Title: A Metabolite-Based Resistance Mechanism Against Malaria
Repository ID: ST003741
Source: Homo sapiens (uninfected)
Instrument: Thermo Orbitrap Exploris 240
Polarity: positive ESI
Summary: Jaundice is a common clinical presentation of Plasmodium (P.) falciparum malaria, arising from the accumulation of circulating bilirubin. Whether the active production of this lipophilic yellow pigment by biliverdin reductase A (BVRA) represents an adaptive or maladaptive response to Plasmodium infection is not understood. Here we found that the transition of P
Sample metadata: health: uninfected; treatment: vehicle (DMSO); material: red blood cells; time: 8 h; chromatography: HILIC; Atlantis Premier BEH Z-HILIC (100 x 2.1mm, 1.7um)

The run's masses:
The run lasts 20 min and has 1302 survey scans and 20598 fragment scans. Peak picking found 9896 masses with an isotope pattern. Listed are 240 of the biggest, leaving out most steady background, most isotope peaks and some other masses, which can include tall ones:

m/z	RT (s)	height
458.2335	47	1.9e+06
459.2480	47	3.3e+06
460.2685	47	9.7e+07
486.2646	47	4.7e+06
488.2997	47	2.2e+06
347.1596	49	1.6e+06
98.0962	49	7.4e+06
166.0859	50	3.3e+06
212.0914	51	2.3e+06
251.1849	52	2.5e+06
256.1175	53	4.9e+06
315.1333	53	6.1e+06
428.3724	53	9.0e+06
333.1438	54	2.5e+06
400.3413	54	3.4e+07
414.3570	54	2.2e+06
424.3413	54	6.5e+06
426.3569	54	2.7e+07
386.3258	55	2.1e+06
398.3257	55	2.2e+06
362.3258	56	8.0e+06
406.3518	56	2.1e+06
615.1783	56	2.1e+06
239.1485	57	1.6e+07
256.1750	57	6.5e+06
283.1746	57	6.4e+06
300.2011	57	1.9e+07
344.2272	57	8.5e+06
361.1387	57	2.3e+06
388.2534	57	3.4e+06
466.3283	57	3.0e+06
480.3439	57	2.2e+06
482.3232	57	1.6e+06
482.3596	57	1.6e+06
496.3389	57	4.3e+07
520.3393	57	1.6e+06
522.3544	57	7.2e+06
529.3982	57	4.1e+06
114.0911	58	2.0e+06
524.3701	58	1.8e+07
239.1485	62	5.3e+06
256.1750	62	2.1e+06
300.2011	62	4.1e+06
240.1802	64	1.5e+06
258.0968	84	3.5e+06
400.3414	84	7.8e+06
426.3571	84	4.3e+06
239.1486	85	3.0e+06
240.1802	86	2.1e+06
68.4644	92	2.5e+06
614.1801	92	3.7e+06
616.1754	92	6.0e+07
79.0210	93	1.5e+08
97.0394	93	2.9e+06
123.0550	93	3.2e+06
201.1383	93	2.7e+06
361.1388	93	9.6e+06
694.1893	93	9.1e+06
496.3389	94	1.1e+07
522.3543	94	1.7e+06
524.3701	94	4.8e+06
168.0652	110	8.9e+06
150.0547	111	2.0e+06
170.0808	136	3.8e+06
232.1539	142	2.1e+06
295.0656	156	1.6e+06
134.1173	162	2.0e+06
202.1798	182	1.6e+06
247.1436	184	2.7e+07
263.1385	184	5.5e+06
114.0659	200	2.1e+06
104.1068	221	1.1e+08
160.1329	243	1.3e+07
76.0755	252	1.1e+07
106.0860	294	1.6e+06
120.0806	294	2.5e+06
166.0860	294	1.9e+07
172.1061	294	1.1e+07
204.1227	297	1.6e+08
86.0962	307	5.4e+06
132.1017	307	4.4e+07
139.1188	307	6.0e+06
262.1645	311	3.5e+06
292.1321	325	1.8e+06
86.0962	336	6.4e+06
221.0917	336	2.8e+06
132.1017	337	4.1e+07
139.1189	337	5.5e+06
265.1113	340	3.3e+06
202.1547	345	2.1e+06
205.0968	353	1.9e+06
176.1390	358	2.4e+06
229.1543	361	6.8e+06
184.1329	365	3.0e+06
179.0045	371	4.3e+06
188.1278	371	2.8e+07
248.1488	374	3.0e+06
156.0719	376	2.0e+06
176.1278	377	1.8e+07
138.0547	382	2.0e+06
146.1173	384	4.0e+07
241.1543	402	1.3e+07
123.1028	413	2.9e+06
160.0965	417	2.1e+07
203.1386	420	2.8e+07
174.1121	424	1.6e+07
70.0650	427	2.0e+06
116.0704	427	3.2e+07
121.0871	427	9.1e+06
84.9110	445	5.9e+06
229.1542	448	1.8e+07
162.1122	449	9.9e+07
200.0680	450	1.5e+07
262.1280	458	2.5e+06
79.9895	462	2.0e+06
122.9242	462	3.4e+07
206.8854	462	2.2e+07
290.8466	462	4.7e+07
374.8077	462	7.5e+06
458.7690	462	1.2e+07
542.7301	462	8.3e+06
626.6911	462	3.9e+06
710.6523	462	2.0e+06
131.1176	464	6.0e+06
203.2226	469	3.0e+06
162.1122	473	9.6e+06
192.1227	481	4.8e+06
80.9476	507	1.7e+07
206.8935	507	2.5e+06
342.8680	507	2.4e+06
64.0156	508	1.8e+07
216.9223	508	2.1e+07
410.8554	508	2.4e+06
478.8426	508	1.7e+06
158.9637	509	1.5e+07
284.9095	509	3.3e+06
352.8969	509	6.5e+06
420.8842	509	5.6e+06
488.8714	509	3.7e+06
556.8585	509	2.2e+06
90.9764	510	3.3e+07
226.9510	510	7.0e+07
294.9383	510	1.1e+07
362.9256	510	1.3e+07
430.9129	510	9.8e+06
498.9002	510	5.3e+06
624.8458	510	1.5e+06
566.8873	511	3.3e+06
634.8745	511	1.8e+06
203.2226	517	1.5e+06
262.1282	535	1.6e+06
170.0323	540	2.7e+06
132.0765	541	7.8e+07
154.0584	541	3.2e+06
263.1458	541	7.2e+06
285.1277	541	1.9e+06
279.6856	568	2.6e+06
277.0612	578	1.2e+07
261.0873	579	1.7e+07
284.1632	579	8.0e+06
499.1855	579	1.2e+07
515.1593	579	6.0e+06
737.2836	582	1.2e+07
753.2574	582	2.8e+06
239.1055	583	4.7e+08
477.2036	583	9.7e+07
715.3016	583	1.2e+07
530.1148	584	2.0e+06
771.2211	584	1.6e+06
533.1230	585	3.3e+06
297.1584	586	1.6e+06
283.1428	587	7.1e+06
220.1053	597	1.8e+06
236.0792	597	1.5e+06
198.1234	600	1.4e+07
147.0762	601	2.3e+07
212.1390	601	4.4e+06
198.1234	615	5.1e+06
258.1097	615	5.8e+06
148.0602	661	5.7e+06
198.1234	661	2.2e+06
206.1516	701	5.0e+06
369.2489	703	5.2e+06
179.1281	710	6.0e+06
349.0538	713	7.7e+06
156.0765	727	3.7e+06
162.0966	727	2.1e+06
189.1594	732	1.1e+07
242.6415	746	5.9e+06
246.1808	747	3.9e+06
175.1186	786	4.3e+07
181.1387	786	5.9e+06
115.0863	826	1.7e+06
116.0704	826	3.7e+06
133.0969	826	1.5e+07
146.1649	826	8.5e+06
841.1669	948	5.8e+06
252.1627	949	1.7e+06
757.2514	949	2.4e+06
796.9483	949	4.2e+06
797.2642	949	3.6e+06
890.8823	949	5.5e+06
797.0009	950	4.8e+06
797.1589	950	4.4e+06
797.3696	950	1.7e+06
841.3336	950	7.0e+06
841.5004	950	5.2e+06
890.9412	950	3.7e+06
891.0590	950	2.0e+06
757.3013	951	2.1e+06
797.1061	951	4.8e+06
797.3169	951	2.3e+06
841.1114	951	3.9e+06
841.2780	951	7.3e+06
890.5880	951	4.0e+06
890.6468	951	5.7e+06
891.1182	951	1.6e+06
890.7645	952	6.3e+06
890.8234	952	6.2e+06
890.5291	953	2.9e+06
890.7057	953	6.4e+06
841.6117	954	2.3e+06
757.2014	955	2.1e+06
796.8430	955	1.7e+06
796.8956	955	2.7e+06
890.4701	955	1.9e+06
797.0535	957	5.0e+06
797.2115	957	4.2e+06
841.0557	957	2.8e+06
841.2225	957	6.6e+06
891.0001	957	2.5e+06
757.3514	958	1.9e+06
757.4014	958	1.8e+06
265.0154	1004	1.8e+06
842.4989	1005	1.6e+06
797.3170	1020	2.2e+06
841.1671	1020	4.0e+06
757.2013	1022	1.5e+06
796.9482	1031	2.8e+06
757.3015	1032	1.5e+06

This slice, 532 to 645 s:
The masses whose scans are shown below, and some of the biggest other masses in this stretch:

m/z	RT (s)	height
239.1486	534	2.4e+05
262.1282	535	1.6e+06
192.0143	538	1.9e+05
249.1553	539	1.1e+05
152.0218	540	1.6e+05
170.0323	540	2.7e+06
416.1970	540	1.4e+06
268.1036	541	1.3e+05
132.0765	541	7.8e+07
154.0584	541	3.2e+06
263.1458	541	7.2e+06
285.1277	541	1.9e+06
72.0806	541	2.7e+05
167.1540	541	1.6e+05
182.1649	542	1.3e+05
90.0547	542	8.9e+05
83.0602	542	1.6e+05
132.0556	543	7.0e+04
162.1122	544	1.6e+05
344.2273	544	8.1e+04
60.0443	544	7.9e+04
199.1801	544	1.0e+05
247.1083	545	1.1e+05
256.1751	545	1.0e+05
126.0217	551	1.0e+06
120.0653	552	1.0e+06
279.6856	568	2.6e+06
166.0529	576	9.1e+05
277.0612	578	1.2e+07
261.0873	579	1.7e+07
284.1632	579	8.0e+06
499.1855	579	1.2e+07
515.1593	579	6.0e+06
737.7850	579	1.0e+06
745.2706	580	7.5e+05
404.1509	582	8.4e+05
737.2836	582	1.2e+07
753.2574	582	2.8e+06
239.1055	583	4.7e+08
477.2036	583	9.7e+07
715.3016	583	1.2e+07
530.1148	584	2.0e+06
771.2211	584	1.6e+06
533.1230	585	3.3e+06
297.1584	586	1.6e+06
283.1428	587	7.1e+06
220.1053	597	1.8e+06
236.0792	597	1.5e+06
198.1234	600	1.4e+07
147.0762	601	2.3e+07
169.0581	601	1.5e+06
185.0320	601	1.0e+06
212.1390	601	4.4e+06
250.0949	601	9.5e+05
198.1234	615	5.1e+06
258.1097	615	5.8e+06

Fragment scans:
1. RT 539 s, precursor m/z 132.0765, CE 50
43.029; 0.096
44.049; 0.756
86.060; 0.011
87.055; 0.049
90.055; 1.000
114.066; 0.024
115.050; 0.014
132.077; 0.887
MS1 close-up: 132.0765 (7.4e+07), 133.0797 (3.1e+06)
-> Putatively Creatine (C4H9N3O2, [M+H]+): NC(=N)N(C)CC(=O)O.
Peak formulas, by exact mass: m/z 44.049 C2H6N+ loss of C2H4N2O2; m/z 87.055 C3H7N2O+ loss of CH3NO; m/z 90.055 C3H8NO2+ loss of CH2N2; m/z 114.066 C4H8N3O+ loss of H2O; m/z 115.050 C4H7N2O2+ loss of NH3; m/z 132.077 C4H10N3O2+ precursor

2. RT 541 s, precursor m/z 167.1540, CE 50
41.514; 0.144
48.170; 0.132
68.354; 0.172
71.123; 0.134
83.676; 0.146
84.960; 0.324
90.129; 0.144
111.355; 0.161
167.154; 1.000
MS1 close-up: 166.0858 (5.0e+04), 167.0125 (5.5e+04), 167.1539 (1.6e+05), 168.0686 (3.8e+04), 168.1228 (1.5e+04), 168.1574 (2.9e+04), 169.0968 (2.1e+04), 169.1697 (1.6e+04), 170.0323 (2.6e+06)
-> Ion formula C10H19N2+; adduct and structure open. This scan alone may not settle the call. Much of the strong signal is not assigned to this ion.

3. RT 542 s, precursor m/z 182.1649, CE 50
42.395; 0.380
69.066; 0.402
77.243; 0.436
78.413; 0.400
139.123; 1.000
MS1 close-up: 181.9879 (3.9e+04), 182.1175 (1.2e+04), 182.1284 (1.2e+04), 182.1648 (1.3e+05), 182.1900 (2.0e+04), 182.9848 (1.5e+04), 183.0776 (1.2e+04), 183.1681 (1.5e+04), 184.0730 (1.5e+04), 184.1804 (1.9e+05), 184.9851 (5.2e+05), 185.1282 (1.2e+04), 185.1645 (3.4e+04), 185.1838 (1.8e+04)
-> Ion formula C10H20N3+; adduct and structure open. Much of the strong signal is not assigned to this ion.

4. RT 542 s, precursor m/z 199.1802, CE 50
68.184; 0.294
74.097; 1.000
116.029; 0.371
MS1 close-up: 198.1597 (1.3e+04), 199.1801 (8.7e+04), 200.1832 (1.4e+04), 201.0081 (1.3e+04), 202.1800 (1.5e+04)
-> Likely formula C11H22N2O ([M+H]+, ion C11H23N2O+). Estimated probability 0.87. Likely class: Organic carbonic acids and derivatives. This scan alone may not settle the call.
Peak formulas, by exact mass: m/z 74.097 C4H12N+
Structure candidates for C11H22N2O [M+H]+, most likely first: 0.36 3-cyclohexyl-1,1-diethylurea, CCN(CC)C(=O)NC1CCCCC1; 0.64 not listed

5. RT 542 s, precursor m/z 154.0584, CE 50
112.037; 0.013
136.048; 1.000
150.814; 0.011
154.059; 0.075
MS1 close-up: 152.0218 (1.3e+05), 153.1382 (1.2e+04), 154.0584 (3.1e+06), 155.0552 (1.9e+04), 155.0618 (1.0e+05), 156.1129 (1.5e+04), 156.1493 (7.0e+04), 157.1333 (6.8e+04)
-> Appears at about the same time as scan 1, and the two masses fit one molecule, C4H9N3O2, as [M+H]+ there and [M+Na]+ here. That would make the ion C4H9N3NaO2+.
Peak formulas, by exact mass: m/z 136.048 C4H7N3NaO+ loss of H2O; m/z 154.059 C4H9N3NaO2+ precursor
Structure candidates for C4H9N3O2 [M+Na]+, most likely first: 0.37 Creatine, CN(CC(=O)O)C(=N)N; 0.03 3-Guanidinopropionic acid, NC(N)=NCCC(=O)O; 0.60 not listed

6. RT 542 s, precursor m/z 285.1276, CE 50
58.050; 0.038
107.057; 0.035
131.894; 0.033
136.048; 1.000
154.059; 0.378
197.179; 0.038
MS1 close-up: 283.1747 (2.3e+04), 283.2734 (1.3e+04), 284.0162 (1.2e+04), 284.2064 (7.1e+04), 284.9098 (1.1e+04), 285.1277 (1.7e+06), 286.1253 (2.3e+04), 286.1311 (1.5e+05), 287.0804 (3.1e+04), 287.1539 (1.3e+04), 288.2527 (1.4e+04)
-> Likely formula C4H9N3O2 ([2M+Na]+, ion C8H18N6NaO4+). Another ion of the same compound would help confirm this. Estimated probability 0.78.
Peak formulas, by exact mass: m/z 136.048 C4H7N3NaO+; m/z 154.059 C4H9N3NaO2+

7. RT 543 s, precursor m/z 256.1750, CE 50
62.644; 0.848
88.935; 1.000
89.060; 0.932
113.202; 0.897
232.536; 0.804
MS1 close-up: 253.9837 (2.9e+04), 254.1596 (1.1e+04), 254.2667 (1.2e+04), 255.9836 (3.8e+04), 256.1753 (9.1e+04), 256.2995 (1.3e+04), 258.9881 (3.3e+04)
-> Ion formula C10H26NO6+; adduct and structure open. Another ion of the same compound would help confirm this. Much of the strong signal is not assigned to this ion.

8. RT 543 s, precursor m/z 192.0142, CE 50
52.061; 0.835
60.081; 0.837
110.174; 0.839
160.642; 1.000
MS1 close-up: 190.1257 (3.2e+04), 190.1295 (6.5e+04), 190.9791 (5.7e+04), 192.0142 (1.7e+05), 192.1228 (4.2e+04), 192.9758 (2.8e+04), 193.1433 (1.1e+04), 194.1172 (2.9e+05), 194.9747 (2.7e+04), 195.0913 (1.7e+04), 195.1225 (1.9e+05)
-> Ion formula C4H8KN3NaO2+; adduct and structure open. Another ion of the same compound would help confirm this. Much of the strong signal is not assigned to this ion.

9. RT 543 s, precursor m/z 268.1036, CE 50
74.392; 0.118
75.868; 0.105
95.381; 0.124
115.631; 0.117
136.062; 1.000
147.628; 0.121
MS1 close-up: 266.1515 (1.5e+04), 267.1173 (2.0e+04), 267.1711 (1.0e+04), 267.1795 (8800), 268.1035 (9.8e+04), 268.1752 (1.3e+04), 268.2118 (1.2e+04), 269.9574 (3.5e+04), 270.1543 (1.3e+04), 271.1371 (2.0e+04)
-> Ion formula C10H14N5O4+; adduct and structure open. This scan alone may not settle the call. Estimated probability 0.97.
Peak formulas, by exact mass: m/z 136.062 C5H6N5+
Structure candidates for C10H13N5O4 [M+H]+, most likely first: 0.14 2-(hydroxymethyl)-5-(2-imino-1H-purin-9-yl)oxolane-3,4-diol, N=c1nc2c(c[nH]1)ncn2C1OC(CO)C(O)C1O; 0.04 Adenosine, Nc1ncnc2c1ncn2C1OC(CO)C(O)C1O; 0.03 2-(6-aminopurin-9-yl)oxane-3,4,5-triol, Nc1ncnc2c1ncn2C1OCC(O)C(O)C1O; 0.79 not listed

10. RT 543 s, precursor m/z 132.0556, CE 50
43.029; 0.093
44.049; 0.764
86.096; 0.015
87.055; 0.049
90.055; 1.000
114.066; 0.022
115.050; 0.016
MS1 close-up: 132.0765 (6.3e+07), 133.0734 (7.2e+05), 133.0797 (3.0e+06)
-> Low-mass fragments fit 44.049 C2H6N+. The spectrum may be mixed.

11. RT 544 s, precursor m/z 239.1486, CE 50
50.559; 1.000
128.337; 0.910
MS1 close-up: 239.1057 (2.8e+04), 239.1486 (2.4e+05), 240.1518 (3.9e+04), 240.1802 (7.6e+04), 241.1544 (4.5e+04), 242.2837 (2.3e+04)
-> Ion formula C10H23O6+; adduct and structure open. This scan alone may not settle the call. Much of the strong signal is not assigned to this ion.

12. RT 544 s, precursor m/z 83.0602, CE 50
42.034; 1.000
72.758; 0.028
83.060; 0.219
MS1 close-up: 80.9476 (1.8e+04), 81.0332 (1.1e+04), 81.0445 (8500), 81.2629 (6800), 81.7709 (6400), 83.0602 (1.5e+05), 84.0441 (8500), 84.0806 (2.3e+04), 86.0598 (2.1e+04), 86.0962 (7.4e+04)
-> Ion formula C4H7N2+; adduct and structure open. This scan alone may not settle the call. Estimated probability 0.98.
Peak formulas, by exact mass: m/z 42.034 C2H4N+ loss of C2H3N; m/z 83.060 C4H7N2+ precursor

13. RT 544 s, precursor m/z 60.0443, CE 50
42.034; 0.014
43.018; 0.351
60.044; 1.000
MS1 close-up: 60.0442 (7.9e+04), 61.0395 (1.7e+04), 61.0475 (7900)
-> Ion formula C2H6NO+; adduct and structure open. Estimated probability 1.00.
Peak formulas, by exact mass: m/z 42.034 C2H4N+ loss of H2O; m/z 43.018 C2H3O+ loss of NH3; m/z 60.044 C2H6NO+ precursor

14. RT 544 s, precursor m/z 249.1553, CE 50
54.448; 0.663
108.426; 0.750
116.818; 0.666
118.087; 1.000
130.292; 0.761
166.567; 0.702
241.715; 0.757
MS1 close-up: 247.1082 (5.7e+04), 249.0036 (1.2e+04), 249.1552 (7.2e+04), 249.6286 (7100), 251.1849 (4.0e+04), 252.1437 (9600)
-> Tentative composition C9H21N4O4+. This scan alone may not settle the call. Much of the strong signal is not assigned to this ion.

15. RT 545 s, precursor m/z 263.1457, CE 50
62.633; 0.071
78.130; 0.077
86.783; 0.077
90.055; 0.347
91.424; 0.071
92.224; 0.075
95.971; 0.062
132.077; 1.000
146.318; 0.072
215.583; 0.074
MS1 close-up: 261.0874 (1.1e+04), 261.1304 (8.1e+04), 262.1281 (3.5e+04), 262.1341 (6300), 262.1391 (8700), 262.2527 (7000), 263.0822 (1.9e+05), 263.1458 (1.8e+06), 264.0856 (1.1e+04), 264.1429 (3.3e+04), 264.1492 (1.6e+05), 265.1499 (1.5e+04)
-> Comes out with scan 1, and the two masses fit one molecule, C4H9N3O2, as [M+H]+ there and [2M+H]+ here. The ion is then C8H19N6O4+.
Peak formulas, by exact mass: m/z 90.055 C3H8NO2+; m/z 132.077 C4H10N3O2+

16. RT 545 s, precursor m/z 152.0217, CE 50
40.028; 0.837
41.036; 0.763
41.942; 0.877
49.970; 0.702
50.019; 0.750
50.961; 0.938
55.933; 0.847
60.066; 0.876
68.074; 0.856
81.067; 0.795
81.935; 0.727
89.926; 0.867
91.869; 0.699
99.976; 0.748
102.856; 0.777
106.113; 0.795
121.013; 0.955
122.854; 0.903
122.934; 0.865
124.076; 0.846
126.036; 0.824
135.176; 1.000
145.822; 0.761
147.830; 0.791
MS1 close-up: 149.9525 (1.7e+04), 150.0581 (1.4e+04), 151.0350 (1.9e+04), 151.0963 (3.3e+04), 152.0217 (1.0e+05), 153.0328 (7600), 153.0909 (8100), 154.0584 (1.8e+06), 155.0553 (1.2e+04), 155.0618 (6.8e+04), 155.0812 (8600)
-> Ion formula C4H7KN3O+; adduct and structure open. Another ion of the same compound would help confirm this. Much of the strong signal is not assigned to this ion.

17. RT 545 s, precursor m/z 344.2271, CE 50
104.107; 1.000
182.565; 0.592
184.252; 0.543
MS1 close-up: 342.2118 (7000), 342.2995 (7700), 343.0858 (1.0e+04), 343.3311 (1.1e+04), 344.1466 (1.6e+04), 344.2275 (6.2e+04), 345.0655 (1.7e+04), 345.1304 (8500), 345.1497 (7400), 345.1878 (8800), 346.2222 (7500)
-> Tentative composition C14H34NO8+. This scan alone may not settle the call. Much of the strong signal is not assigned to this ion.

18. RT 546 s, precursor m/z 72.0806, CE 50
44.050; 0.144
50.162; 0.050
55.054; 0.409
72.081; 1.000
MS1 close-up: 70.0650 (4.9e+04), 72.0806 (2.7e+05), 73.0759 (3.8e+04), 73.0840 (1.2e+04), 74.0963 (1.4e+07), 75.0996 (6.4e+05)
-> Likely formula C4H9N ([M+H]+, ion C4H10N+). Estimated probability 0.88.
Peak formulas, by exact mass: m/z 44.050 C2H6N+ loss of C2H4; m/z 55.054 C4H7+ loss of NH3; m/z 72.081 C4H10N+ precursor
Structure candidates, most likely first: 0.22 Pyrrolidine, C1CCNC1 as [M+H]+; 0.03 1-aminobutan-2-ol, CCC(O)CN as [M+H-H2O]+; 0.75 not listed

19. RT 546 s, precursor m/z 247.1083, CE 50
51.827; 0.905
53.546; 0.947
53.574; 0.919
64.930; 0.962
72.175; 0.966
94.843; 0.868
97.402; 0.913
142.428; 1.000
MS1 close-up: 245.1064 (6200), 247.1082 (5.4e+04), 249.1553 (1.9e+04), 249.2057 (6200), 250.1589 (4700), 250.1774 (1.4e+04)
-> Ion formula C8H20N2NaO3S+; adduct and structure open. This scan alone may not settle the call. Much of the strong signal is not assigned to this ion.

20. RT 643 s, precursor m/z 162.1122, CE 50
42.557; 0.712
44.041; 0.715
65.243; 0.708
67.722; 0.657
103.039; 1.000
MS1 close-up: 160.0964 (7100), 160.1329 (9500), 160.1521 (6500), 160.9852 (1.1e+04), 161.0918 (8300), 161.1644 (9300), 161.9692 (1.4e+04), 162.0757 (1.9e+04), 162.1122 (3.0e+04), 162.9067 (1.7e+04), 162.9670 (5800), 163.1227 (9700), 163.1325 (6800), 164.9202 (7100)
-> Ion formula C7H16NO3+; adduct and structure open. This scan alone may not settle the call. Much of the strong signal is not assigned to this ion. The spectrum may be mixed.

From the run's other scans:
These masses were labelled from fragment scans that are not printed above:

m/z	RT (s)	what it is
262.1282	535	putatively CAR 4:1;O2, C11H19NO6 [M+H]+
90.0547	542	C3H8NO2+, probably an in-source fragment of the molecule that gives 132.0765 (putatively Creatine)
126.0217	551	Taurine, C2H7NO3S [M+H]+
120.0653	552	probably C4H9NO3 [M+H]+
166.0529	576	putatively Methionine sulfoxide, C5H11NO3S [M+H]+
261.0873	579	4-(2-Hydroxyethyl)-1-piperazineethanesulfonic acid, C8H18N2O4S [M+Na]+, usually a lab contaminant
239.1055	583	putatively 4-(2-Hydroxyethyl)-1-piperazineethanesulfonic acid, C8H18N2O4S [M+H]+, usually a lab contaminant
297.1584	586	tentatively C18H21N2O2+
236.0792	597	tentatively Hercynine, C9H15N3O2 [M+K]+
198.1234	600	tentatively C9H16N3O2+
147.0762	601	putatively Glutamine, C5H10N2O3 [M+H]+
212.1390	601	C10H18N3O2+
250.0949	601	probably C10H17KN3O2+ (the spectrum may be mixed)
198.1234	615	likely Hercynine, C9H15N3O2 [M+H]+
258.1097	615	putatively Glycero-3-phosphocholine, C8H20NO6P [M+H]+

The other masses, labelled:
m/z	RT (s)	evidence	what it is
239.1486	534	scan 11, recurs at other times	probably C10H23O6+ (the spectrum may be mixed) (perhaps background, or a peak's tail)
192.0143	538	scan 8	probably C4H8KN3NaO2+ (the spectrum may be mixed)
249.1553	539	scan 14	tentatively C9H21N4O4+ (the spectrum may be mixed)
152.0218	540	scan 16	probably C4H7KN3O+ (the spectrum may be mixed)
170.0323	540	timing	probably [M+K]+ of the molecule that gives 132.0765 (putatively Creatine)
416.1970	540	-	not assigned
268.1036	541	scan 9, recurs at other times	probably C10H14N5O4+ (perhaps background, or a peak's tail)
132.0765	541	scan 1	putatively Creatine, C4H9N3O2 [M+H]+
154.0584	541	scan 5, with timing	probably [M+Na]+ of the molecule that gives 132.0765 (putatively Creatine)
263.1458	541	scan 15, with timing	probably [2M+H]+ of the molecule that gives 132.0765 (putatively Creatine)
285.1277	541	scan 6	probably C4H9N3O2 [2M+Na]+
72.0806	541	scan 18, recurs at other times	probably C4H9N [M+H]+ (perhaps background, or a peak's tail)
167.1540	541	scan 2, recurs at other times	probably C10H19N2+ (the spectrum may be mixed) (perhaps background, or a peak's tail)
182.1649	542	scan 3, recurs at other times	probably C10H20N3+ (the spectrum may be mixed) (perhaps background, or a peak's tail)
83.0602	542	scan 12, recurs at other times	probably C4H7N2+ (perhaps background, or a peak's tail)
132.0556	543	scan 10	not assigned
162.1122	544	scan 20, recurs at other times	probably C7H16NO3+ (the spectrum may be mixed) (perhaps background, or a peak's tail)
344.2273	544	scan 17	tentatively C14H34NO8+ (the spectrum may be mixed)
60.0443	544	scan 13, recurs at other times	C2H6NO+ (perhaps background, or a peak's tail)
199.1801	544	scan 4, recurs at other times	probably C11H22N2O [M+H]+ (perhaps background, or a peak's tail)
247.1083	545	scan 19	probably C8H20N2NaO3S+ (the spectrum may be mixed)
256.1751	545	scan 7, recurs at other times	probably C10H26NO6+ (the spectrum may be mixed) (perhaps background, or a peak's tail)
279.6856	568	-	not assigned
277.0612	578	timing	probably [M+K]+ of the molecule that gives 261.0873 (C8H18N2O4S), usually a lab contaminant
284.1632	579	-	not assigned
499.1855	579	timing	probably [2M+Na]+ of the molecule that gives 261.0873 (C8H18N2O4S), usually a lab contaminant
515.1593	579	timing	probably [2M+K]+ of the molecule that gives 261.0873 (C8H18N2O4S), usually a lab contaminant
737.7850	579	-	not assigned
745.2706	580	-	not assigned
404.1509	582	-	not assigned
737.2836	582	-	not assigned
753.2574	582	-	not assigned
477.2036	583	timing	probably [2M+H]+ of the molecule that gives 239.1055 (C8H18N2O4S), usually a lab contaminant
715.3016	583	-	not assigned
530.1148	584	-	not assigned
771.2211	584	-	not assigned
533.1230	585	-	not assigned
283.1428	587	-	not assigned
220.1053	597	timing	probably [M+Na]+ of the molecule that gives 236.0792 (tentatively Hercynine)
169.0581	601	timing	probably [M+Na]+ of the molecule that gives 147.0762 (putatively Glutamine)
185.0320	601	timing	probably [M+K]+ of the molecule that gives 147.0762 (putatively Glutamine)

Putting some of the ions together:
- At 541 s, 5 masses probably come from one molecule, putatively Creatine (C4H9N3O2): 132.0765 [M+H]+, 154.0584 [M+Na]+, 170.0323 [M+K]+, 263.1458 [2M+H]+ and 90.0547 fragment.
- At 579 s, 4 masses probably come from one molecule, 4-(2-Hydroxyethyl)-1-piperazineethanesulfonic acid (C8H18N2O4S), usually a lab contaminant: 261.0873 [M+Na]+, 277.0612 [M+K]+, 499.1855 [2M+Na]+ and 515.1593 [2M+K]+.
- At 583 s, 2 masses probably come from one molecule, putatively 4-(2-Hydroxyethyl)-1-piperazineethanesulfonic acid (C8H18N2O4S), usually a lab contaminant: 239.1055 [M+H]+ and 477.2036 [2M+H]+.
- At 597 s, 2 masses probably come from one molecule, tentatively Hercynine (C9H15N3O2): 236.0792 [M+K]+ and 220.1053 [M+Na]+.
- At 601 s, 3 masses probably come from one molecule, putatively Glutamine (C5H10N2O3): 147.0762 [M+H]+, 169.0581 [M+Na]+ and 185.0320 [M+K]+.